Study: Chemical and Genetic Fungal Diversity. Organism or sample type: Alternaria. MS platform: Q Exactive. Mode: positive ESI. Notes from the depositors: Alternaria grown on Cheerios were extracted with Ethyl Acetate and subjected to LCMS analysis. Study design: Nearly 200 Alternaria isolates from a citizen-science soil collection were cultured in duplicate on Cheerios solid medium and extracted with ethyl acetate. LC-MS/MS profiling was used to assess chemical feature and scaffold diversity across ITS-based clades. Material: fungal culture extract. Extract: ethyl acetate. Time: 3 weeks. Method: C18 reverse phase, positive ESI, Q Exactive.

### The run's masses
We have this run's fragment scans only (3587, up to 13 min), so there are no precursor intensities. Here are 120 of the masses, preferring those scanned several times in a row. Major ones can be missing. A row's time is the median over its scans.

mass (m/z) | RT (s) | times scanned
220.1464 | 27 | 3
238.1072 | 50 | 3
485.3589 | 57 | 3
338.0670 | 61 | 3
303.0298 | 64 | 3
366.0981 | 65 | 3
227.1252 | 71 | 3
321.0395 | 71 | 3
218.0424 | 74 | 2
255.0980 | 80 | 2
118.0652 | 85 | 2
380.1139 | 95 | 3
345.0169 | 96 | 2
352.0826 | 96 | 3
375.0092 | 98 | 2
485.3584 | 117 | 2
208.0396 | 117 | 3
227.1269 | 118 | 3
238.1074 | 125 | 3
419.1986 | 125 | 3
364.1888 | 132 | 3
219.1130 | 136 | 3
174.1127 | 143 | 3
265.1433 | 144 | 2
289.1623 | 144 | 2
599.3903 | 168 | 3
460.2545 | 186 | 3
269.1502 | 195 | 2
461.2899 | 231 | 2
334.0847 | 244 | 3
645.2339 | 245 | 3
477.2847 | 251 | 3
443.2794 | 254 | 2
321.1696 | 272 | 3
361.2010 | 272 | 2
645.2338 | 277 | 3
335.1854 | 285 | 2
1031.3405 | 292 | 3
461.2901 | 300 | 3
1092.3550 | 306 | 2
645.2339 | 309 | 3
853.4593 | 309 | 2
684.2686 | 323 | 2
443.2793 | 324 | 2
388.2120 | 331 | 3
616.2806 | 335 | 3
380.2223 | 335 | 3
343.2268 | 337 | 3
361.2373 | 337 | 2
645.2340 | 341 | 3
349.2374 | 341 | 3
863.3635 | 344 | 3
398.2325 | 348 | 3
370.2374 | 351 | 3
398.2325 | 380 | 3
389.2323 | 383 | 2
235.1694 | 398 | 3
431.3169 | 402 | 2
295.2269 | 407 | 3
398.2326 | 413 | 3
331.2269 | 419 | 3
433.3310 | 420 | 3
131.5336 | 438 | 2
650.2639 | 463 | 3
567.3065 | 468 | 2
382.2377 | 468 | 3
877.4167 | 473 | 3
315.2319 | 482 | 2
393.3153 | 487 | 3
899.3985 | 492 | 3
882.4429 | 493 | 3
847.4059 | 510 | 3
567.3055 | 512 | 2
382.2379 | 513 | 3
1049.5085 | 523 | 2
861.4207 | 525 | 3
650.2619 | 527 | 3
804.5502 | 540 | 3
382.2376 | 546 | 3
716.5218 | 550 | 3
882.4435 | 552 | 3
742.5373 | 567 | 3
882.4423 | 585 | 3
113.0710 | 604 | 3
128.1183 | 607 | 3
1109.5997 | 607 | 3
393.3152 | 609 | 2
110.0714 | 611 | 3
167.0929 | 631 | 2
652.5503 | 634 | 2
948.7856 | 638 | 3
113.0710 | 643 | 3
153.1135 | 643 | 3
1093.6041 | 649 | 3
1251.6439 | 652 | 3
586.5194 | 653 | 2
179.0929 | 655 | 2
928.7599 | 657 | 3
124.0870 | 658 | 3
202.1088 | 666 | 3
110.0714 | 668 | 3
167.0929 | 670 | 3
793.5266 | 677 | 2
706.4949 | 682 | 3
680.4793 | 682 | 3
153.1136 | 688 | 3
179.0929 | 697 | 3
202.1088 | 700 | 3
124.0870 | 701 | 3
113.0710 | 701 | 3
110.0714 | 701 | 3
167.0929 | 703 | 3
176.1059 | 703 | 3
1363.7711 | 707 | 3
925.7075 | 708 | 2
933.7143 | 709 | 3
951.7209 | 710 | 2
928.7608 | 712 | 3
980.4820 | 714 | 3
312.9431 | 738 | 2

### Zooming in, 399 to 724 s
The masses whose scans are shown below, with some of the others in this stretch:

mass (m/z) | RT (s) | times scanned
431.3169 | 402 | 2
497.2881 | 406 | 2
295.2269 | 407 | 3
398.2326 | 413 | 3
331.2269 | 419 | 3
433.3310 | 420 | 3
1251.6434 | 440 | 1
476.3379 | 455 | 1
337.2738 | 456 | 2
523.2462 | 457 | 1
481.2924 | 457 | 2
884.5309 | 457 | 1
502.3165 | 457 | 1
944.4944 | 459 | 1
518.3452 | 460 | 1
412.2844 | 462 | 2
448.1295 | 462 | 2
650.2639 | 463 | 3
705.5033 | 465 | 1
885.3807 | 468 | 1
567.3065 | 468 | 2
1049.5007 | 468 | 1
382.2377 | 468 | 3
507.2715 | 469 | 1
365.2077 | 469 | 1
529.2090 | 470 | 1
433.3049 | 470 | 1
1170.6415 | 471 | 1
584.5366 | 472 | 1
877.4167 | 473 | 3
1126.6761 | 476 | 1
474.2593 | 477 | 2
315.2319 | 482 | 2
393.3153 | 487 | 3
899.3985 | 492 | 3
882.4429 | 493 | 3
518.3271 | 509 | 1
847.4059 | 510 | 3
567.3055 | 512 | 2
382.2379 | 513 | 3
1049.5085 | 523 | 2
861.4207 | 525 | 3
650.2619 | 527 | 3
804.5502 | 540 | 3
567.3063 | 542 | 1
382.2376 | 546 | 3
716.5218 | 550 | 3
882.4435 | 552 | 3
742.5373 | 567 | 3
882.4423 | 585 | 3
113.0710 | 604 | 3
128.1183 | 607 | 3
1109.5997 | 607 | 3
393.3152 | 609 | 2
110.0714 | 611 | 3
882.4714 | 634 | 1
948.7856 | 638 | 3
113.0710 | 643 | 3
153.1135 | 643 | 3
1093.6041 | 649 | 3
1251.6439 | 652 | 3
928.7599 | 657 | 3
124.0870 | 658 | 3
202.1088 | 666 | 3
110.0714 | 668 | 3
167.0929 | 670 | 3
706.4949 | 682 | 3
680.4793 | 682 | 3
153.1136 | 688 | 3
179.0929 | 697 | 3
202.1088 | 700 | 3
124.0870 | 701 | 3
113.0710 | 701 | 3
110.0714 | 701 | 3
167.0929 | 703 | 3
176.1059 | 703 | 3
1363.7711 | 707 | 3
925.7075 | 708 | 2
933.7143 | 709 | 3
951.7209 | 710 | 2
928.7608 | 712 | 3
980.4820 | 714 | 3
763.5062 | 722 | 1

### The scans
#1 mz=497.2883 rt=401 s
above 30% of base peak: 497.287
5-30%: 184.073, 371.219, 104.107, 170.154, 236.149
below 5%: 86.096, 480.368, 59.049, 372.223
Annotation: Fragments with one fitting formula: 170.154 C10H20NO+, 104.107 C5H14NO+, 86.096 C5H12N+, 59.049 C3H7O+. Possible markers: 104.107 (choline). No confident formula. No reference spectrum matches.

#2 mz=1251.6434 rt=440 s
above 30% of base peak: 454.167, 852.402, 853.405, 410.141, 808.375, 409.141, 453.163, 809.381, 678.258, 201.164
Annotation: No confident formula. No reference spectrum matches.

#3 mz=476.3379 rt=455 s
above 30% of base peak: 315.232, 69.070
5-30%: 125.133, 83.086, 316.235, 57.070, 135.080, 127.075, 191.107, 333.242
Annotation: Tentatively Chaxine B, CC(C)C(C)C=CC(C)C1CCC2C(=CC(=O)OC3(C)CCC(O)CC3=O)C(=O)CCC21C or a related isomer (C28H42O5, [M+NH4]+).
Peak assignments: 57.070: C4H9+ | 69.070: C5H9+ | 83.086: C6H11+ | 125.133: C9H17+ | 127.075: C7H11O2+ | 135.080: C9H11O+ | 191.107: C12H15O2+ | 315.232: C21H31O2+ | 333.242: C21H33O3+
Chance of each structure for C28H42O5 [M+NH4]+: Chaxine B, CC(C)C(C)C=CC(C)C1CCC2C(=CC(=O)OC3(C)CCC(O)CC3=O)C(=O)CCC21C, p=33% | CC(C)C(C)C=CC(C)C1CCC2C(=CC(=O)OC3CCC(C)(O)C(=O)C3)C(=O)CCC21C, p=14% | other, p=53%

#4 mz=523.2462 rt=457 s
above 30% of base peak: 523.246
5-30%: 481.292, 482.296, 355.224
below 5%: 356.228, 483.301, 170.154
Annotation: Ion formula C29H40KO6+; adduct and structure open. This ion alone may not settle the call.

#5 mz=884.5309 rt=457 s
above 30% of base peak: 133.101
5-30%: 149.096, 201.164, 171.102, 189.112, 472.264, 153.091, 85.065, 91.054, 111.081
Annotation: Fragments with one fitting formula: 171.102 C9H15O3+, 149.096 C10H13O+, 133.101 C10H13+, 111.081 C7H11O+, 91.054 C7H7+, 85.065 C5H9O+. No confident formula. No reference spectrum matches.

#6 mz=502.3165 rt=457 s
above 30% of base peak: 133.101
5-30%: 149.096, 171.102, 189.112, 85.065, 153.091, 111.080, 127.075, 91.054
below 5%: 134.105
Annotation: Level 3: C29H40O6 | [M+NH4]+ | CCCc1ccc(C2OC(CCC)C3OC(c4ccc(CCC)cc4)OC(C(O)CO)C3O2)cc1 or isomer.
Peak assignments: 85.065: C5H9O+ | 91.054: C7H7+ | 133.101: C10H13+ | 149.096: C10H13O+ | 153.091: C9H13O2+ | 171.102: C9H15O3+ | 189.112: C9H17O4+

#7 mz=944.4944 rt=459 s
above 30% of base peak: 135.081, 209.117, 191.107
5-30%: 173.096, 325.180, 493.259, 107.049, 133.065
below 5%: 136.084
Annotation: Ion C57H70NO11+, likely [M+NH4]+ of C57H66O11; structure open.
Peak assignments: 107.049: C7H7O+ | 133.065: C9H9O+ | 135.081: C9H11O+ | 173.096: C12H13O+ | 191.107: C12H15O2+ | 209.117: C12H17O3+ | 325.180: C21H25O3+ | 493.259: C30H37O6+
Chance of each structure for C57H66O11 [M+NH4]+: CC(C)(c1ccc(OCC(O)CO)cc1)c1ccc(OCC(O)COc2ccc(C(C)(C)c3ccc(OCC(O)COc4ccc(C(C)(C)c5ccc(OCC6CO6)cc5)cc4)cc3)cc2)cc1 (in silico), p=16% | other, p=84%

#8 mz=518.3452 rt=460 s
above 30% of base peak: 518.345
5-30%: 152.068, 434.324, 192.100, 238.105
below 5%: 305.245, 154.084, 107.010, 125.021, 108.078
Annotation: Ion C28H49NNaO6+, likely [M+Na]+ of C28H49NO6; structure open.
Peak assignments: 107.010: C4H4NaO2+ | 108.078: C5H11NNa+ | 125.021: C4H6NaO3+ | 152.068: C6H11NNaO2+ | 154.084: C6H13NNaO2+ | 192.100: C9H15NNaO2+ | 238.105: C10H17NNaO4+ | 305.245: C18H34NaO2+ | 434.324: C24H45NNaO4+ (C4H4O2 lost) | 518.345: precursor

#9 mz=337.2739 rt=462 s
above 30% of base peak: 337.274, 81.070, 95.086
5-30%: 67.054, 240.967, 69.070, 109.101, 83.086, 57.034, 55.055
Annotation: Tentatively the lipid MG 18:2 (C21H38O4, [M+H-H2O]+).
Peak assignments: 55.055: C4H7+ | 57.034: C3H5O+ | 67.054: C5H7+ | 69.070: C5H9+ | 81.070: C6H9+ | 83.086: C6H11+ | 95.086: C7H11+ | 109.101: C8H13+ | 337.274: precursor

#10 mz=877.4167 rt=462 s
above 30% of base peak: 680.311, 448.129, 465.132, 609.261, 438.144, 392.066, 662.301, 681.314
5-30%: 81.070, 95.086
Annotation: Fragments with one fitting formula: 95.086 C7H11+, 81.070 C6H9+. No confident formula. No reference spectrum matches.

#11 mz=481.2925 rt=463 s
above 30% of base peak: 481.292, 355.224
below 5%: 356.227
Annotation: Appears at about the same time as scan 3, and the two masses fit one molecule, C28H42O5, as [M+NH4]+ there and [M+Na]+ here. So this ion is probably C28H42NaO5+.
Peak assignments: 355.224: C21H32NaO3+ | 481.292: precursor

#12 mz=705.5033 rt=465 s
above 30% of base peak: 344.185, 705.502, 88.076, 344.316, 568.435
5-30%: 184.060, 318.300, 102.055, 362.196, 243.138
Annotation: Fragments with one fitting formula: 102.055 C4H8NO2+, 88.076 C4H10NO+. No confident formula. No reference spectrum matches.

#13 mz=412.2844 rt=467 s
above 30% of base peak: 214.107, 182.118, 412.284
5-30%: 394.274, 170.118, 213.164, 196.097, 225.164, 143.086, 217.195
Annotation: Ion formula C26H38NO3+; adduct and structure open.
Peak assignments: 143.086: C11H11+ | 170.118: C9H16NO2+ | 182.118: C10H16NO2+ | 196.097: C10H14NO3+ | 213.164: C16H21+ | 217.195: C16H25+ | 225.164: C17H21+ | 394.274: C26H36NO2+ (H2O lost) | 412.284: precursor

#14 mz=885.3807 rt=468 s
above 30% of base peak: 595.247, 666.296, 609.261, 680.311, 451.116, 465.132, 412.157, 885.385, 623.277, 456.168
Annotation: No confident formula. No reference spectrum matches.

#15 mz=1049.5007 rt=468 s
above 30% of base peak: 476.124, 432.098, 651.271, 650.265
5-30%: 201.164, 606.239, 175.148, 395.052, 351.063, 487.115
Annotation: No confident formula. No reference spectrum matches.

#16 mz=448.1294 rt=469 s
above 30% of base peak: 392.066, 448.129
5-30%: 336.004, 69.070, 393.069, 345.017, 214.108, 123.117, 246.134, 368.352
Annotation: Mass differences fit C4H8 to 392.066. Fragments with one fitting formula: 123.117 C9H15+, 69.070 C5H9+. No confident formula. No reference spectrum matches.

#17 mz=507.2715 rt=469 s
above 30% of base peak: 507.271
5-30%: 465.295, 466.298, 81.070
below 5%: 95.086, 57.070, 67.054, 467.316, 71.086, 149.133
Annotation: Best ion formula, uncertain: C29H40NaO6+. This ion alone may not settle the call.
Peak assignments: 57.070: C4H9+ | 67.054: C5H7+ | 71.086: C5H11+ | 81.070: C6H9+ | 95.086: C7H11+ | 149.133: C11H17+ | 507.271: precursor

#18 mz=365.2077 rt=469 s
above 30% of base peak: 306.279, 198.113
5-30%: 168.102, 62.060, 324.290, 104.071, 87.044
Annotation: Best ion formula, uncertain: C22H30NaO3+. This ion alone may not settle the call. Some main peaks are unassigned, so the spectrum may be mixed.

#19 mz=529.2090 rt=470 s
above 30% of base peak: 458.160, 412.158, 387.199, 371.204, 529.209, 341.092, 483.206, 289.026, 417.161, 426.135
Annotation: No confident formula. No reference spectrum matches.

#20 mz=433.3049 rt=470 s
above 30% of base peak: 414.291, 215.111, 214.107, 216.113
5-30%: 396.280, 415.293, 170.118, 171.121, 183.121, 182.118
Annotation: Fragments with one fitting formula: 170.118 C9H16NO2+. No confident formula. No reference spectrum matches.

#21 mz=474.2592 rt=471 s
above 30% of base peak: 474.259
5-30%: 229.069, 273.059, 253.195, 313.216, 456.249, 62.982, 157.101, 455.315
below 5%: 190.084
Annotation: Mass differences fit H2O to 456.249. Fragments with one fitting formula: 157.101 C12H13+. No confident formula. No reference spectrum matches.

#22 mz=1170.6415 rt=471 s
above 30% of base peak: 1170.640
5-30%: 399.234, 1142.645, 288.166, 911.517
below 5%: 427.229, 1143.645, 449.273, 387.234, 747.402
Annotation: Mass differences fit CO to 1142.645. No confident formula. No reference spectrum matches.

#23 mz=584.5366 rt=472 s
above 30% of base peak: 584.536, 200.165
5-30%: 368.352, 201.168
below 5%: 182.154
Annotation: Best ion formula, uncertain: C34H70N3O4+. This ion alone may not settle the call.
Peak assignments: 182.154: C11H20NO+ | 200.165: C11H22NO2+ | 368.352: C23H46NO2+ | 584.536: precursor

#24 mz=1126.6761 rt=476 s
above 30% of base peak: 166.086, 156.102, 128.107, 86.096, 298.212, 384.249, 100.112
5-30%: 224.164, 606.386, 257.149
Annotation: Tentatively SDZ 90-215, CCC(C)C1C(=O)N(C)C(C(C)CC)C(=O)NCC(=O)N(C)C(C(C)C)C(=O)NC(Cc2ccc(OC)cc2)C(=O)OC(C)C(=O)N2CCCCC2C(=O)N(C)C(C(C)C)C(=O)NC(C(C)C)C(=O)N(C)C(CC(=O)O)C(=O)N1C or a related isomer (C57H91N9O14, [M+H]+).
Peak assignments: 86.096: C5H12N+ | 100.112: C6H14N+ | 128.107: C7H14NO+ | 156.102: C8H14NO2+ | 166.086: C9H12NO2+ | 224.164: C13H22NO2+ | 257.149: C12H21N2O4+ | 298.212: C15H28N3O3+ | 384.249: C19H34N3O5+
Chance of each structure for C57H91N9O14 [M+H]+: SDZ 90-215, CCC(C)C1C(=O)N(C)C(C(C)CC)C(=O)NCC(=O)N(C)C(C(C)C)C(=O)NC(Cc2ccc(OC)cc2)C(=O)OC(C)C(=O)N2CCCCC2C(=O)N(C)C(C(C)C)C(=O)NC(C(C)C)C(=O)N(C)C(CC(=O)O)C(=O)N1C, p=39% | other, p=61%

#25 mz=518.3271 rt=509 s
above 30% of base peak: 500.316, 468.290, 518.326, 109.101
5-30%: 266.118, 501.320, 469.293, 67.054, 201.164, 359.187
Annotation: Best ion formula, uncertain: C33H44NO4+.
Peak assignments: 67.054: C5H7+ | 109.101: C8H13+ | 201.164: C15H21+ | 266.118: C17H16NO2+ | 468.290: C32H38NO2+ | 500.316: C33H42NO3+ (H2O lost) | 518.326: precursor

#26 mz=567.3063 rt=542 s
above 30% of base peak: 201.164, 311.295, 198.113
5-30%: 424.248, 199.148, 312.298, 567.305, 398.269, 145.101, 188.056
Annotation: Ranked ion formulas (unconfirmed): C32H43N2O7+ 0.51. Under C32H43N2O7+: peaks explained: 424.248 C26H34NO4+, 398.269 C25H36NO3+, 201.164 C15H21+, 199.148 C15H19+, 198.113 C10H16NO3+, 188.056 C7H10NO5+, 145.101 C11H13+. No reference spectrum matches.

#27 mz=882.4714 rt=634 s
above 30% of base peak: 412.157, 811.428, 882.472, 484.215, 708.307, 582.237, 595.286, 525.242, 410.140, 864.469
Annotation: No confident formula. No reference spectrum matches.

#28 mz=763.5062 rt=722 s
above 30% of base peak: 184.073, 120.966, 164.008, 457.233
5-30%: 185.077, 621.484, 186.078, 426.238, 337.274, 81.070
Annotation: Best ion formula, uncertain: C41H74NNaO8P+. The selected precursor is its M+1 isotope peak.

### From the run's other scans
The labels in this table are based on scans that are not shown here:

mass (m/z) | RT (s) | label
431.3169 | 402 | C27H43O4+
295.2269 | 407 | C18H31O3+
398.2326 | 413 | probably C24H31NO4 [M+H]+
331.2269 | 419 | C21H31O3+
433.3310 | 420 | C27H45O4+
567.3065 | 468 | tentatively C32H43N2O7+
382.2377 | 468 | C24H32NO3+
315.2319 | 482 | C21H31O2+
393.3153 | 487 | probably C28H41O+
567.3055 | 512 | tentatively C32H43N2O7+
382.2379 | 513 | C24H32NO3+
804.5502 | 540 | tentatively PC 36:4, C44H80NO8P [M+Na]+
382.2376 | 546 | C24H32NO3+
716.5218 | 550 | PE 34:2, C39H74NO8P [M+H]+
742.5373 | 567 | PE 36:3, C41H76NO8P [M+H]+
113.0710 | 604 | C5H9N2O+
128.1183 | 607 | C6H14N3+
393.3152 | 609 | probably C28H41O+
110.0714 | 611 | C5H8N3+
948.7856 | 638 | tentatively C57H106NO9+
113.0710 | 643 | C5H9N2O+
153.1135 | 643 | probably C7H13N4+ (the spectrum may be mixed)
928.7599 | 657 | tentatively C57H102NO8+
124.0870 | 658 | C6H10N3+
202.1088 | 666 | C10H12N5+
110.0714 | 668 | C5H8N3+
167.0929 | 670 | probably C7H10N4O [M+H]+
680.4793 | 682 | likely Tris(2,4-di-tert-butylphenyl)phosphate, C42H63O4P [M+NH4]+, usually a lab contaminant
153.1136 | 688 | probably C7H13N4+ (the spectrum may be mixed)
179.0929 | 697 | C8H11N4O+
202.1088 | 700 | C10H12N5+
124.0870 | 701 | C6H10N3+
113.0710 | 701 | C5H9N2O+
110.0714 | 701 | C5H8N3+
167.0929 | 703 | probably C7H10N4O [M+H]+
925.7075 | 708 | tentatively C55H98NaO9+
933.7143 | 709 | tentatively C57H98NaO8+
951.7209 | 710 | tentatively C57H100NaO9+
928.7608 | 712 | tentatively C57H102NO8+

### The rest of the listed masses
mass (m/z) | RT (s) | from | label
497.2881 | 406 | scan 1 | unknown
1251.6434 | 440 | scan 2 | unknown
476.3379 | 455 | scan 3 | tentatively Chaxine B or an isomer, C28H42O5 [M+NH4]+
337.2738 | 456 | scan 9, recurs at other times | tentatively MG 18:2, C21H38O4 [M+H-H2O]+ (perhaps background, or a peak's tail)
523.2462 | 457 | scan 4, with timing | probably [M+K]+ of the molecule that gives 502.3165 (C29H40O6)
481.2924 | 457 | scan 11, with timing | probably [M+Na]+ of the molecule that gives 476.3379 (tentatively Chaxine B or an isomer)
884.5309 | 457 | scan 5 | unknown
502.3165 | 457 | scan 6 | tentatively CCCc1ccc(C2OC(C(O)CO)C3OC(c4ccc(CCC)cc4)OC(CCC)C3O2)cc1 or an isomer, C29H40O6 [M+NH4]+
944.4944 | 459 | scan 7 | probably C57H66O11 [M+NH4]+
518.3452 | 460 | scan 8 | probably C28H49NO6 [M+Na]+
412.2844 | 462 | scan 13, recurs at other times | C26H38NO3+ (perhaps background, or a peak's tail)
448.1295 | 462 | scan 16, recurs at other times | unknown (perhaps background, or a peak's tail)
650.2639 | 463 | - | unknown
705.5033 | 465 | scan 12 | unknown
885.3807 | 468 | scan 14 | unknown
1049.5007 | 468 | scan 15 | unknown
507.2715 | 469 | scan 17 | tentatively C29H40NaO6+
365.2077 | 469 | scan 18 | tentatively C22H30NaO3+ (the spectrum may be mixed)
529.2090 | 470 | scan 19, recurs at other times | unknown (perhaps background, or a peak's tail)
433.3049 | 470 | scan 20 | unknown
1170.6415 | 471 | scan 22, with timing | probably [M+2Na-H]+ of the molecule that gives 1126.6761 (tentatively SDZ 90-215 or an isomer)
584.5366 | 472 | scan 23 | tentatively C34H70N3O4+
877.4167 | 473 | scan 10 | unknown
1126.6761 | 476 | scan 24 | tentatively SDZ 90-215 or an isomer, C57H91N9O14 [M+H]+
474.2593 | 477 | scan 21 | unknown
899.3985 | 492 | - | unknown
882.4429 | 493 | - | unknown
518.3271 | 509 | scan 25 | tentatively C33H44NO4+
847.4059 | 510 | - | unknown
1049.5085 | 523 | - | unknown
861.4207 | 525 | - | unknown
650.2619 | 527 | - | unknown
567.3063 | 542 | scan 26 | unknown
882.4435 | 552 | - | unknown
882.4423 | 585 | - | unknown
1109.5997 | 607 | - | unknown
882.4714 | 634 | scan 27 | unknown
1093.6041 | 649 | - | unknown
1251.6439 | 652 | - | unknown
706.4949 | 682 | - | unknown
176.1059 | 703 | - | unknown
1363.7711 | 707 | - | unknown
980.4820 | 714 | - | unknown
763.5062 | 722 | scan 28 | perhaps an isotope peak of C41H74NNaO8P+

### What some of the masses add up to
- At 455 s, 2 masses probably come from one molecule, tentatively Chaxine B or an isomer (C28H42O5): 476.3379 [M+NH4]+ and 481.2924 [M+Na]+.
- At 457 s, 2 masses probably come from one molecule, tentatively CCCc1ccc(C2OC(C(O)CO)C3OC(c4ccc(CCC)cc4)OC(CCC)C3O2)cc1 or an isomer (C29H40O6): 502.3165 [M+NH4]+ and 523.2462 [M+K]+.
- At 476 s, 2 masses probably come from one molecule, tentatively SDZ 90-215 or an isomer (C57H91N9O14): 1126.6761 [M+H]+ and 1170.6415 [M+2Na-H]+.